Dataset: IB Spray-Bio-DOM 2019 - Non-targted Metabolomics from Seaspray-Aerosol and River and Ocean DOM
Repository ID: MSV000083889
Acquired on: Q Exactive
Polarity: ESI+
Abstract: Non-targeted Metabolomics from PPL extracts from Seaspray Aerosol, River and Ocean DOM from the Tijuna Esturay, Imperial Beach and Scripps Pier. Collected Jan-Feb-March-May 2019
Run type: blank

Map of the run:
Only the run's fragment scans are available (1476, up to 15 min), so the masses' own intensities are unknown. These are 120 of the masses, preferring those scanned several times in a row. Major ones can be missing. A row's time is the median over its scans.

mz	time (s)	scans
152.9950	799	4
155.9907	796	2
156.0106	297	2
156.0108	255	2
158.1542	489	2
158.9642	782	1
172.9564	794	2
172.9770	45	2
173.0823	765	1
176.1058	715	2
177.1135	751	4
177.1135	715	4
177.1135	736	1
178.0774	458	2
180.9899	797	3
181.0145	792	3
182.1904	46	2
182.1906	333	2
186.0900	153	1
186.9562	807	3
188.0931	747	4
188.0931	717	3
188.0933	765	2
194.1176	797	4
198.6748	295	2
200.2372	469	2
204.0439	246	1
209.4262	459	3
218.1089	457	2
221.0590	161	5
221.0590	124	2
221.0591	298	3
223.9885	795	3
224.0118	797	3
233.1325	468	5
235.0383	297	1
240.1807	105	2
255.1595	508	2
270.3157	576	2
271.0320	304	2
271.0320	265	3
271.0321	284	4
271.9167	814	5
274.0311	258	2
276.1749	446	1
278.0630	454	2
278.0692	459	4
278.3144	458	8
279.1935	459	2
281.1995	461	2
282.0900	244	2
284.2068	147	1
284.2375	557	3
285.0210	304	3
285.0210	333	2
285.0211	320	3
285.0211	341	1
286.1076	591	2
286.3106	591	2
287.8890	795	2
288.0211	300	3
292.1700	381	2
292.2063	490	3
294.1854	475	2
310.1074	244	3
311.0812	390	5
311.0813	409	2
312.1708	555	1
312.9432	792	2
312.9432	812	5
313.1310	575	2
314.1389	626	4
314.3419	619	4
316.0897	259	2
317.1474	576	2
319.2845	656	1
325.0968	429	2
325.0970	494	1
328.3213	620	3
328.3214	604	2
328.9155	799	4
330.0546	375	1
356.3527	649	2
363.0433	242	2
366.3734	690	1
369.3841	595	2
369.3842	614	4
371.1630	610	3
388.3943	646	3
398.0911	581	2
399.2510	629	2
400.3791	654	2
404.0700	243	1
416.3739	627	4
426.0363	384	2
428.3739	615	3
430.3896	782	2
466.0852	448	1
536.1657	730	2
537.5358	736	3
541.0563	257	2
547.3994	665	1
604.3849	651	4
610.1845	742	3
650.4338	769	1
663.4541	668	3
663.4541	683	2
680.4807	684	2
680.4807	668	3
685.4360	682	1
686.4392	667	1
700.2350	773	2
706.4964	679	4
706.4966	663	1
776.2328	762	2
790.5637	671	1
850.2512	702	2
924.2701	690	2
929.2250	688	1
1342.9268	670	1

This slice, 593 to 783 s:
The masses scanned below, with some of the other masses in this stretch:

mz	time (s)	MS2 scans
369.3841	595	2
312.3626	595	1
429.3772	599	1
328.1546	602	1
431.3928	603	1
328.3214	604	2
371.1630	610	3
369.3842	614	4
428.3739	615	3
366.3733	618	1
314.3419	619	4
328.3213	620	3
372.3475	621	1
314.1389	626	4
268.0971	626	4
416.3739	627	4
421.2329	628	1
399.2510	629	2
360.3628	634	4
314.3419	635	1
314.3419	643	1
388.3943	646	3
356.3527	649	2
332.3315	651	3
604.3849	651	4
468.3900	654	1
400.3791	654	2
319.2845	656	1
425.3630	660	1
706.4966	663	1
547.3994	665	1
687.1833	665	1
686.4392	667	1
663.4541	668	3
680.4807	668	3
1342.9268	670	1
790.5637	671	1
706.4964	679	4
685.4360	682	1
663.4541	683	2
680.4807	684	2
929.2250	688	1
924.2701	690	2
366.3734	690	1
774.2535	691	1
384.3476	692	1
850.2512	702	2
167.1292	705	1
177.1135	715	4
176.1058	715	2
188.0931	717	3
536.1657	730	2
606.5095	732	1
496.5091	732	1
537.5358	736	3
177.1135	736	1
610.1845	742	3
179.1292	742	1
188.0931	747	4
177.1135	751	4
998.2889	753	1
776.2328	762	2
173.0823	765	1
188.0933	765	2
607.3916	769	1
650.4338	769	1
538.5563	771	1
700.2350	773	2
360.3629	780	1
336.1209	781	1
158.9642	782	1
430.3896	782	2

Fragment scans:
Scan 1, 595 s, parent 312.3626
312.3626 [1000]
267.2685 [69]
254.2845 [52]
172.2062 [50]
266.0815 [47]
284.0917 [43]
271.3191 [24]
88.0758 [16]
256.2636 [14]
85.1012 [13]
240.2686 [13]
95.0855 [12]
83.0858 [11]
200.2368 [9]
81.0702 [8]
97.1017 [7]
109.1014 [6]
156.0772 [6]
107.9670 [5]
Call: Best ion formula, uncertain: C21H46N+.

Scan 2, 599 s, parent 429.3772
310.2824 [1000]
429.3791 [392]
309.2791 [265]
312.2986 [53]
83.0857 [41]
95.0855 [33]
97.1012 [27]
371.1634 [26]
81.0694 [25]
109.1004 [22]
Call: Best ion formula, uncertain: C25H50NO4+. The selected precursor is its M+1 isotope peak.

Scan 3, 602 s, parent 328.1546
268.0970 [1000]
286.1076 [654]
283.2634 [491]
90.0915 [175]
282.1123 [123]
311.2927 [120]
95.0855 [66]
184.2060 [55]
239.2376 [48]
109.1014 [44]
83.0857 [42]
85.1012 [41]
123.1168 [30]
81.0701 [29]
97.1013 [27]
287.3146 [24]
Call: Ion C19H22NO4+, likely [M+H]+ of C19H21NO4; structure open.
Peak formulas, by exact mass:
- 286.1076 C16H16NO4+ (C3H6 lost)
- 282.1123 C17H16NO3+ (C2H6O lost)
- 268.0970 C16H14NO3+ (C3H8O lost)
- 109.1014 C8H13+
- 95.0855 C7H11+
- 90.0915 C4H12NO+
- 85.1012 C6H13+
- 83.0857 C6H11+

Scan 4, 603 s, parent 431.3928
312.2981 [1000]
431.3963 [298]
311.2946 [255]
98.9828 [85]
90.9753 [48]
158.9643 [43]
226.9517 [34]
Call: Best ion formula, uncertain: C25H52NO4+. The selected precursor is its M+1 isotope peak.

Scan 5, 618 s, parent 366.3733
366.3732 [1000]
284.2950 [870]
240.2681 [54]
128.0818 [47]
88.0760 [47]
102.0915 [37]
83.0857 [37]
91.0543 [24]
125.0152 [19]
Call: [M+H]+ of C24H47NO; a weak lead is N-cyclohexyloctadecanamide, CCCCCCCCCCCCCCCCCC(=O)NC1CCCCC1 or something close to it.
Peak formulas, by exact mass:
- 366.3732 C24H48NO+ (precursor)
- 284.2950 C18H38NO+ (C6H10 lost)
- 240.2681 C16H34N+
- 102.0915 C5H12NO+
- 88.0760 C4H10NO+
- 83.0857 C6H11+

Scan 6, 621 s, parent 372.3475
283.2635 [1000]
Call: [M]+ of C22H46NO3; a weak lead is 2-hexadecanoyloxyethyl-(2-hydroxyethyl)-dimethylazanium, CCCCCCCCCCCCCCCC(=O)OCC[N+](C)(C)CCO or something close to it.
Peak formulas, by exact mass:
- 283.2635 C18H35O2+ (C4H11NO lost)

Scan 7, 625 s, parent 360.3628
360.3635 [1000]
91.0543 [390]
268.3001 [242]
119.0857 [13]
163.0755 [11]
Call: [M]+ of C25H46N: Cetalkonium, CCCCCCCCCCCCCCCC[N+](C)(C)Cc1ccccc1, or an isomer much like it. Likely class: Benzene and substituted derivatives.
Peak formulas, by exact mass:
- 360.3635 C25H46N+ (precursor)
- 268.3001 C18H38N+ (C7H8 lost)
- 91.0543 C7H7+

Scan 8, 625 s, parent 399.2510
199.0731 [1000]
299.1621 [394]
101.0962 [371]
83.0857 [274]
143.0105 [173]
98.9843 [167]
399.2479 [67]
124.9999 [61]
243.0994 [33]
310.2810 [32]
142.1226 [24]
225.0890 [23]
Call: Tri(butoxyethyl)phosphate, C18H39O7P, [M+H]+, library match (level 2). SMILES C(CCC)OCCOP(=O)(OCCOCCCC)OCCOCCCC. Class: Organic acids and derivatives > Organic phosphoric acids and derivatives.
Peak formulas, by exact mass:
- 399.2479 C18H40O7P+ (precursor)
- 299.1621 C12H28O6P+
- 243.0994 C8H20O6P+
- 225.0890 C8H18O5P+
- 199.0731 C6H16O5P+
- 143.0105 C2H8O5P+
- 124.9999 C2H6O4P+
- 101.0962 C6H13O+
- 98.9843 H4O4P+
- 83.0857 C6H11+

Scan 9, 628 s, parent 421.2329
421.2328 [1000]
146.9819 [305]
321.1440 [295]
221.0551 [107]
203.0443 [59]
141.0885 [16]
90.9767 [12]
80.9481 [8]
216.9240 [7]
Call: Appears at about the same time as scan 8, and the two masses fit one molecule, C18H39O7P, as [M+H]+ there and [M+Na]+ here. That would make the ion C18H39NaO7P+.
Peak formulas, by exact mass:
- 421.2328 C18H39NaO7P+ (precursor)
- 321.1440 C12H27NaO6P+
- 221.0551 C6H15NaO5P+
- 203.0443 C6H13NaO4P+
- 146.9819 C2H5NaO4P+
- 141.0885 C6H14NaO2+
Possible structures for C18H39O7P [M+Na]+ (probability):
- Tri(butoxyethyl)phosphate, CCCCOCCOP(=O)(OCCOCCCC)OCCOCCCC: 17%
- something else: 83%

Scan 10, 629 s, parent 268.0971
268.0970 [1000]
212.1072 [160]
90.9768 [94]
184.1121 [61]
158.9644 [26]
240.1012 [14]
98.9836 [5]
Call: Best ion formula, uncertain: C16H14NO3+. Likely class: Coumarins and derivatives. May be an in-source fragment.
Peak formulas, by exact mass:
- 268.0970 C16H14NO3+ (precursor)
- 240.1012 C15H14NO2+ (CO lost)
- 212.1072 C14H14NO+ (C2O2 lost)
- 184.1121 C13H14N+ (C3O3 lost)

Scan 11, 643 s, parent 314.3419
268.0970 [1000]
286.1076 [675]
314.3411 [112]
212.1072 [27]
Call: Best ion formula, uncertain: C20H44NO+. This scan alone may not settle the call. Some main peaks are unassigned, so the spectrum may be mixed.

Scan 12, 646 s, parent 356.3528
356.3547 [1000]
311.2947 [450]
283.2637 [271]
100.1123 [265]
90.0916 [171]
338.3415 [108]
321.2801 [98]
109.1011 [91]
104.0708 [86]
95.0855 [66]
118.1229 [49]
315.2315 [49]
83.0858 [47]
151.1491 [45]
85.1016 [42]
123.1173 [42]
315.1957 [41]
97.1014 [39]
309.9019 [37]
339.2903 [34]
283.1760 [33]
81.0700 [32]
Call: The ion is C22H46NO2+.
Peak formulas, by exact mass:
- 356.3547 C22H46NO2+ (precursor)
- 338.3415 C22H44NO+ (H2O lost)
- 311.2947 C20H39O2+ (C2H7N lost)
- 283.2637 C18H35O2+ (C4H11N lost)
- 151.1491 C11H19+
- 123.1173 C9H15+
- 118.1229 C6H16NO+
- 109.1011 C8H13+
- 104.0708 C4H10NO2+
- 100.1123 C6H14N+
- 97.1014 C7H13+
- 95.0855 C7H11+
- 90.0916 C4H12NO+
- 85.1016 C6H13+
- 83.0858 C6H11+
- 81.0700 C6H9+

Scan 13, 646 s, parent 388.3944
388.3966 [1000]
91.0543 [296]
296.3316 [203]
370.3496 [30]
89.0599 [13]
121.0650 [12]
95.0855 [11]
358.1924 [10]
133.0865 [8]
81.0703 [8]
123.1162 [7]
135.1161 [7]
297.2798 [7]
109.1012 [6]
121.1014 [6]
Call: Ranked ion formulas (unconfirmed): C27H50N+, score 0.82. Under C27H50N+: fragments: 296.3316 C20H42N+, 91.0543 C7H7+.

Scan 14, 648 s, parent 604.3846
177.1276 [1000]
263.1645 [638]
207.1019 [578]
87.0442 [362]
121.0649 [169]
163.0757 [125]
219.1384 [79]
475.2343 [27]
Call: Likely Cc1cc(CCC(=O)OCCOCCOCCOC(=O)CCc2cc(C)c(O)c(C(C)(C)C)c2)cc(C(C)(C)C)c1O (C34H50O8, [M+NH4]+). Likely class: Benzene and substituted derivatives.
Peak formulas, by exact mass:
- 263.1645 C16H23O3+
- 219.1384 C14H19O2+
- 207.1019 C12H15O3+
- 177.1276 C12H17O+
- 163.0757 C10H11O2+
- 121.0649 C8H9O+
- 87.0442 C4H7O2+
Possible structures for C34H50O8 [M+NH4]+ (probability):
- Cc1cc(CCC(=O)OCCOCCOCCOC(=O)CCc2cc(C)c(O)c(C(C)(C)C)c2)cc(C(C)(C)C)c1O: 85%
- something else: 15%

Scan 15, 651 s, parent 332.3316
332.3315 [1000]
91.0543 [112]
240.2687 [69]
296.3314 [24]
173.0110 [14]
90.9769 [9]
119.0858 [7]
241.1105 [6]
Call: The ion is C23H42N+. Likely class: Benzene and substituted derivatives.
Peak formulas, by exact mass:
- 332.3315 C23H42N+ (precursor)
- 240.2687 C16H34N+ (C7H8 lost)
- 119.0858 C9H11+
- 91.0543 C7H7+

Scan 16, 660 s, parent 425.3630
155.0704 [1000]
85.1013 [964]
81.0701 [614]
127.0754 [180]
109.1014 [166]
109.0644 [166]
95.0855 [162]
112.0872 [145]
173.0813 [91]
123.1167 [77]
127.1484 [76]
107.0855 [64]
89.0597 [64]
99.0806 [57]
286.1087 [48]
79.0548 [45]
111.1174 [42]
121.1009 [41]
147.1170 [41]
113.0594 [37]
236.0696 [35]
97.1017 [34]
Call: Likely DINCH, CC(C)CCCCCCOC(=O)C1CCCCC1C(=O)OCCCCCCC(C)C (C26H48O4, [M+H]+). Likely class: Fatty Acyls.
Peak formulas, by exact mass:
- 173.0813 C8H13O4+
- 155.0704 C8H11O3+
- 147.1170 C11H15+
- 127.1484 C9H19+
- 127.0754 C7H11O2+
- 123.1167 C9H15+
- 121.1009 C9H13+
- 111.1174 C8H15+
- 109.1014 C8H13+
- 109.0644 C7H9O+
- 107.0855 C8H11+
- 99.0806 C6H11O+
- 95.0855 C7H11+
- 85.1013 C6H13+
- 81.0701 C6H9+
- 79.0548 C6H7+
Possible structures for C26H48O4 [M+H]+ (probability):
- DINCH, CC(C)CCCCCCOC(=O)C1CCCCC1C(=O)OCCCCCCC(C)C: 79%
- dinonyl cyclohexane-1,2-dicarboxylate, CCCCCCCCCOC(=O)C1CCCCC1C(=O)OCCCCCCCCC: 4%
- something else: 17%

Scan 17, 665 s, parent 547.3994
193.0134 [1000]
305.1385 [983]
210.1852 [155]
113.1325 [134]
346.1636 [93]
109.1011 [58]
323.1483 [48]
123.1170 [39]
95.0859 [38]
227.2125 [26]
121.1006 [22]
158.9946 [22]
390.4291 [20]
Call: Ion C33H55O6+, likely [M+H]+ of C33H54O6; structure open. Likely class: Benzene and substituted derivatives.
Peak formulas, by exact mass:
- 323.1483 C17H23O6+
- 305.1385 C17H21O5+
- 193.0134 C9H5O5+
- 113.1325 C8H17+
- 109.1011 C8H13+

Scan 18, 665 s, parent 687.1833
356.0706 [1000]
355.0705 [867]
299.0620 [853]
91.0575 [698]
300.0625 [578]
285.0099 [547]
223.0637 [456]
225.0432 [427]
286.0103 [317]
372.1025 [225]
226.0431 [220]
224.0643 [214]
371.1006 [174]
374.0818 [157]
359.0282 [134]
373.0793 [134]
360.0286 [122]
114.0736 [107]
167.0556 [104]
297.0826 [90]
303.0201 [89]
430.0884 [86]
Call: Likely siloxane background ion.

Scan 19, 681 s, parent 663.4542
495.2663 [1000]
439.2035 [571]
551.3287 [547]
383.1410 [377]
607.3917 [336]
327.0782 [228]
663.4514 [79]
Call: [M+H]+, C42H63O4P, CC(C)(C)c1ccc(OP(=O)(Oc2ccc(C(C)(C)C)cc2C(C)(C)C)Oc2ccc(C(C)(C)C)cc2C(C)(C)C)c(C(C)(C)C)c1, Tris(2,4-di-tert-butylphenyl)phosphate [level 2]. Belongs to Organic acids and derivatives > Organic phosphoric acids and derivatives.
Peak formulas, by exact mass:
- 663.4514 C42H64O4P+ (precursor)
- 607.3917 C38H56O4P+ (C4H8 lost)
- 551.3287 C34H48O4P+
- 495.2663 C30H40O4P+
- 439.2035 C26H32O4P+
- 383.1410 C22H24O4P+

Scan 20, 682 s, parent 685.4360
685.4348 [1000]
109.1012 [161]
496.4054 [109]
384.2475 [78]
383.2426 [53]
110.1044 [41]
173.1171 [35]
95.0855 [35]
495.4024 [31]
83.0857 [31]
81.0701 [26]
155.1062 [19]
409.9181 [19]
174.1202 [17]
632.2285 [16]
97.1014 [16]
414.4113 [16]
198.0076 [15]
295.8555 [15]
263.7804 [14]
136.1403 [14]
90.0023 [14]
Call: Elutes with scan 19, and together they fit one molecule, C42H63O4P, as [M+H]+ there and [M+Na]+ here. Likely Tris(2,4-di-tert-butylphenyl)phosphate, CC(C)(C)c1ccc(OP(=O)(Oc2ccc(C(C)(C)C)cc2C(C)(C)C)Oc2ccc(C(C)(C)C)cc2C(C)(C)C)c(C(C)(C)C)c1 (C42H63O4P, [M+Na]+). Another ion of the same compound would help confirm this.
Peak formulas, by exact mass:
- 685.4348 C42H63NaO4P+ (precursor)
- 109.1012 C8H13+
- 97.1014 C7H13+
- 95.0855 C7H11+
- 83.0857 C6H11+
- 81.0701 C6H9+

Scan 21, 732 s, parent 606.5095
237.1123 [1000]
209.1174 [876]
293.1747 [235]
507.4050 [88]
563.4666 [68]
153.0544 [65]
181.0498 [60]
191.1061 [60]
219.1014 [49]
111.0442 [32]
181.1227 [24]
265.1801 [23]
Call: Best ion formula, uncertain: C37H68NO5+.
Peak formulas, by exact mass:
- 563.4666 C35H63O5+ (C2H5N lost)
- 507.4050 C31H55O5+ (C6H13N lost)
- 293.1747 C17H25O4+
- 237.1123 C13H17O4+
- 219.1014 C13H15O3+
- 209.1174 C12H17O3+
- 191.1061 C12H15O2+
- 181.0498 C9H9O4+
- 153.0544 C8H9O3+

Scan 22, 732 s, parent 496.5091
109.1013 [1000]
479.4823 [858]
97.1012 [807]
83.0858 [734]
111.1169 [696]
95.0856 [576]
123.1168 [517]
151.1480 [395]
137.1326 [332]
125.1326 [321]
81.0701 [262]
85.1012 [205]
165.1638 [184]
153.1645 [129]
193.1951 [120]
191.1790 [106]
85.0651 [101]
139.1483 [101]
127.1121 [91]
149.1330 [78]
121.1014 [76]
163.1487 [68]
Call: The ion is C32H66NO2+.
Peak formulas, by exact mass:
- 479.4823 C32H63O2+ (NH3 lost)
- 193.1951 C14H25+
- 191.1790 C14H23+
- 165.1638 C12H21+
- 163.1487 C12H19+
- 153.1645 C11H21+
- 151.1480 C11H19+
- 149.1330 C11H17+
- 139.1483 C10H19+
- 137.1326 C10H17+
- 127.1121 C8H15O+
- 125.1326 C9H17+
- 123.1168 C9H15+
- 121.1014 C9H13+
- 111.1169 C8H15+
- 109.1013 C8H13+
- 97.1012 C7H13+
- 95.0856 C7H11+
- 85.1012 C6H13+
- 85.0651 C5H9O+
- 83.0858 C6H11+
- 81.0701 C6H9+

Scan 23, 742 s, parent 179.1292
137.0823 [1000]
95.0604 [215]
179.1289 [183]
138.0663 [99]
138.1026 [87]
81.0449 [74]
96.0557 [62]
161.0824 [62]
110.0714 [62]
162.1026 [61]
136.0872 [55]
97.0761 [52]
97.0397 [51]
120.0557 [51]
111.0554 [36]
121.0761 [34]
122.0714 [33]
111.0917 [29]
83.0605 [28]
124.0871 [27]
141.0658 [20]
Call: The ion is C9H15N4+.
Peak formulas, by exact mass:
- 179.1289 C9H15N4+ (precursor)
- 162.1026 C9H12N3+ (NH3 lost)
- 138.1026 C7H12N3+ (C2H3N lost)
- 137.0823 C6H9N4+ (C3H6 lost)
- 136.0872 C7H10N3+ (C2H5N lost)
- 120.0557 C6H6N3+ (C3H9N lost)
- 110.0714 C5H8N3+ (C4H7N lost)
- 97.0761 C5H9N2+ (C4H6N2 lost)
- 96.0557 C4H6N3+ (C5H9N lost)
- 95.0604 C5H7N2+ (C4H8N2 lost)
- 81.0449 C4H5N2+ (C5H10N2 lost)

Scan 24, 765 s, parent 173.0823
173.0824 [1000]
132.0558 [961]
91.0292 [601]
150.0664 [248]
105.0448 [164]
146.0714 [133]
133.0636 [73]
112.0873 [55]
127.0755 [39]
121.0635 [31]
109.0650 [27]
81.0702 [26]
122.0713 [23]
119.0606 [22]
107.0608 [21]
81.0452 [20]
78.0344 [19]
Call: The ion is C9H9N4+.
Peak formulas, by exact mass:
- 173.0824 C9H9N4+ (precursor)
- 146.0714 C8H8N3+ (HCN lost)
- 132.0558 C7H6N3+ (C2H3N lost)
- 105.0448 C6H5N2+ (C3H4N2 lost)
- 91.0292 C5H3N2+ (C4H6N2 lost)

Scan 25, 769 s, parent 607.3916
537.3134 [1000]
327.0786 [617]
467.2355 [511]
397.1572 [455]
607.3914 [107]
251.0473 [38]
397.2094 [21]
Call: Ion C38H56O4P+, likely [M+H]+ of C38H55O4P; structure open. Likely class: Organic phosphoric acids and derivatives.
Peak formulas, by exact mass:
- 607.3914 C38H56O4P+ (precursor)
- 537.3134 C33H46O4P+ (C5H10 lost)
- 467.2355 C28H36O4P+
- 397.1572 C23H26O4P+
- 327.0786 C18H16O4P+
Possible structures for C38H55O4P [M+H]+ (probability):
- CCC(C)(C)c1ccc(OP(=O)(Oc2ccccc2)Oc2ccc(C(C)(C)CC)cc2C(C)(C)CC)c(C(C)(C)CC)c1 (in silico): 11%
- CCC(C)(C)c1ccc(OP(=O)(Oc2ccc(C(C)(C)CC)cc2)Oc2ccc(C(C)(C)CC)cc2C(C)(C)CC)cc1 (in silico): 5%
- something else: 84%

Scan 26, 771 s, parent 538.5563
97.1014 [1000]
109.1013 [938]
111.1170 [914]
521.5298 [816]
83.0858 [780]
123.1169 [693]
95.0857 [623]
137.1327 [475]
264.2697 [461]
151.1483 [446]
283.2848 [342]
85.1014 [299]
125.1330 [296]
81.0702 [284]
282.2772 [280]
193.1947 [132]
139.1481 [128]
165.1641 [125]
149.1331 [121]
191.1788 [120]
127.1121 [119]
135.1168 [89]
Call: The ion is C35H72NO2+.
Peak formulas, by exact mass:
- 521.5298 C35H69O2+ (NH3 lost)
- 264.2697 C18H34N+
- 193.1947 C14H25+
- 191.1788 C14H23+
- 165.1641 C12H21+
- 151.1483 C11H19+
- 149.1331 C11H17+
- 139.1481 C10H19+
- 137.1327 C10H17+
- 135.1168 C10H15+
- 127.1121 C8H15O+
- 125.1330 C9H17+
- 123.1169 C9H15+
- 111.1170 C8H15+
- 109.1013 C8H13+
- 97.1014 C7H13+
- 95.0857 C7H11+
- 85.1014 C6H13+
- 83.0858 C6H11+
- 81.0702 C6H9+

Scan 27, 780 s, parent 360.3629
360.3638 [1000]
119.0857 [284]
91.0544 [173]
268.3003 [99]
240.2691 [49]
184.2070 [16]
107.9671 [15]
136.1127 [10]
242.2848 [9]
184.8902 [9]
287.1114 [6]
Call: The ion is C25H46N+. Likely class: Benzene and substituted derivatives.
Peak formulas, by exact mass:
- 360.3638 C25H46N+ (precursor)
- 268.3003 C18H38N+ (C7H8 lost)
- 240.2691 C16H34N+
- 184.2070 C12H26N+
- 119.0857 C9H11+
- 91.0544 C7H7+

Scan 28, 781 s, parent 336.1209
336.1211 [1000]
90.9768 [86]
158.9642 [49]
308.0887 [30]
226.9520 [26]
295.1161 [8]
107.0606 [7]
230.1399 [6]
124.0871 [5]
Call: Mass differences fit C2H4 to 308.0887. Low-mass fragments fit 124.0871 C6H10N3+, 107.0606 C6H7N2+.

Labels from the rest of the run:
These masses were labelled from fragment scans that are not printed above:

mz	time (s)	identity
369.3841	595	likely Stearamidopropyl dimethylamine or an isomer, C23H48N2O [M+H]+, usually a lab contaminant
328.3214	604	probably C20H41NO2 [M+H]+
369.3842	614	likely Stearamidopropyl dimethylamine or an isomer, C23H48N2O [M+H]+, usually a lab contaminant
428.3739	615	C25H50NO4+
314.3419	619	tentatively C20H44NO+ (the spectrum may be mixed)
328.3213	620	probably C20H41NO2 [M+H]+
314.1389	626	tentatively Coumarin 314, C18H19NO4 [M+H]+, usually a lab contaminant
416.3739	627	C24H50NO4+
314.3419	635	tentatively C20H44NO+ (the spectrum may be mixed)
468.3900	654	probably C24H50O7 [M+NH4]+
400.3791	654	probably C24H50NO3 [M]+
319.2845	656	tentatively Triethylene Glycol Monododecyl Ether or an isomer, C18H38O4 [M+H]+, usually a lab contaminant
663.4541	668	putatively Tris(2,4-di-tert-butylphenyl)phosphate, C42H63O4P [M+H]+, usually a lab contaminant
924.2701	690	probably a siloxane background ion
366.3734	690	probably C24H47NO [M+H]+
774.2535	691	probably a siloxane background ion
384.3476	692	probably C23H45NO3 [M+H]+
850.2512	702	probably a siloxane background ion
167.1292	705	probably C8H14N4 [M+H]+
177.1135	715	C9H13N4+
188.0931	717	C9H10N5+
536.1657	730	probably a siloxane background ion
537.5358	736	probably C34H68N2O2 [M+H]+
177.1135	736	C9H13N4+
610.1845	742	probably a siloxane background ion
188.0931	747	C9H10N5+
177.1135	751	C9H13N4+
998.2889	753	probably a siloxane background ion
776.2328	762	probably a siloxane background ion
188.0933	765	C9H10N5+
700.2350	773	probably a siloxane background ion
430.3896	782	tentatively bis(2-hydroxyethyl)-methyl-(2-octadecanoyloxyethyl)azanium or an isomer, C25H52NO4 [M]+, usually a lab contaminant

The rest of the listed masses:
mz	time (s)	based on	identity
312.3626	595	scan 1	tentatively C21H46N+
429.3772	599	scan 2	perhaps an isotope peak of C25H50NO4+
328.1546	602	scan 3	probably C19H21NO4 [M+H]+
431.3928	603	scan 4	perhaps an isotope peak of C25H52NO4+
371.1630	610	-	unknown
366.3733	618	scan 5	tentatively N-cyclohexyloctadecanamide or an isomer, C24H47NO [M+H]+, usually a lab contaminant
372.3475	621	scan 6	tentatively 2-hexadecanoyloxyethyl-(2-hydroxyethyl)-dimethylazanium or an isomer, C22H46NO3 [M]+
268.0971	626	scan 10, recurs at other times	tentatively C16H14NO3+ (perhaps background, or a peak's tail)
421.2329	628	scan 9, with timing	probably [M+Na]+ of the molecule that gives 399.2510 (putatively Tri(butoxyethyl)phosphate), usually a lab contaminant
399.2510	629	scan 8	putatively Tri(butoxyethyl)phosphate, C18H39O7P [M+H]+, usually a lab contaminant
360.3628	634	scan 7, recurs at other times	Cetalkonium or an isomer, C25H46N [M]+, usually a lab contaminant (perhaps background, or a peak's tail)
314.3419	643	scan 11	tentatively C20H44NO+ (the spectrum may be mixed)
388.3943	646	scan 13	unknown
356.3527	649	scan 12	C22H46NO2+
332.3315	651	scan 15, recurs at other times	C23H42N+ (perhaps background, or a peak's tail)
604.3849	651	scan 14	likely Cc1cc(CCC(=O)OCCOCCOCCOC(=O)CCc2cc(C)c(O)c(C(C)(C)C)c2)cc(C(C)(C)C)c1O, C34H50O8 [M+NH4]+, usually a lab contaminant
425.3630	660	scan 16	likely DINCH, C26H48O4 [M+H]+, usually a lab contaminant
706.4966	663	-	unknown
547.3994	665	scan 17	probably C33H54O6 [M+H]+
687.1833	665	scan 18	probably a siloxane background ion
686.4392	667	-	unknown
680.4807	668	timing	probably [M+NH4]+ of the molecule that gives 663.4541 (putatively Tris(2,4-di-tert-butylphenyl)phosphate), usually a lab contaminant
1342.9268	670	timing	probably [2M+NH4]+ of the molecule that gives 663.4541 (putatively Tris(2,4-di-tert-butylphenyl)phosphate), usually a lab contaminant
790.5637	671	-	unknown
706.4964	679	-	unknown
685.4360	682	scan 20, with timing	probably [M+Na]+ of the molecule that gives 663.4541 (putatively Tris(2,4-di-tert-butylphenyl)phosphate), usually a lab contaminant
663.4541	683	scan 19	putatively Tris(2,4-di-tert-butylphenyl)phosphate, C42H63O4P [M+H]+, usually a lab contaminant
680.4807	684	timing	probably [M+NH4]+ of the molecule that gives 663.4541 (putatively Tris(2,4-di-tert-butylphenyl)phosphate), usually a lab contaminant
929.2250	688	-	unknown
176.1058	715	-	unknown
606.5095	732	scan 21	tentatively C37H68NO5+
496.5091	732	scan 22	C32H66NO2+
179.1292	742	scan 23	C9H15N4+
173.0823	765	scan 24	C9H9N4+
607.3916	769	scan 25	probably C38H55O4P [M+H]+
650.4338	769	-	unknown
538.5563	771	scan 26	C35H72NO2+
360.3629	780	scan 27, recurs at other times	C25H46N+ (perhaps background, or a peak's tail)
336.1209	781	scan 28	unknown
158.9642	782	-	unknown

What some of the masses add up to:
- At 629 s, 2 masses probably come from one molecule, putatively Tri(butoxyethyl)phosphate (C18H39O7P), usually a lab contaminant: 399.2510 [M+H]+ and 421.2329 [M+Na]+.
- At 668 s, 3 masses probably come from one molecule, putatively Tris(2,4-di-tert-butylphenyl)phosphate (C42H63O4P), usually a lab contaminant: 663.4541 [M+H]+, 680.4807 [M+NH4]+ and 1342.9268 [2M+NH4]+.
- At 683 s, 3 masses probably come from one molecule, putatively Tris(2,4-di-tert-butylphenyl)phosphate (C42H63O4P), usually a lab contaminant: 663.4541 [M+H]+, 685.4360 [M+Na]+ and 680.4807 [M+NH4]+.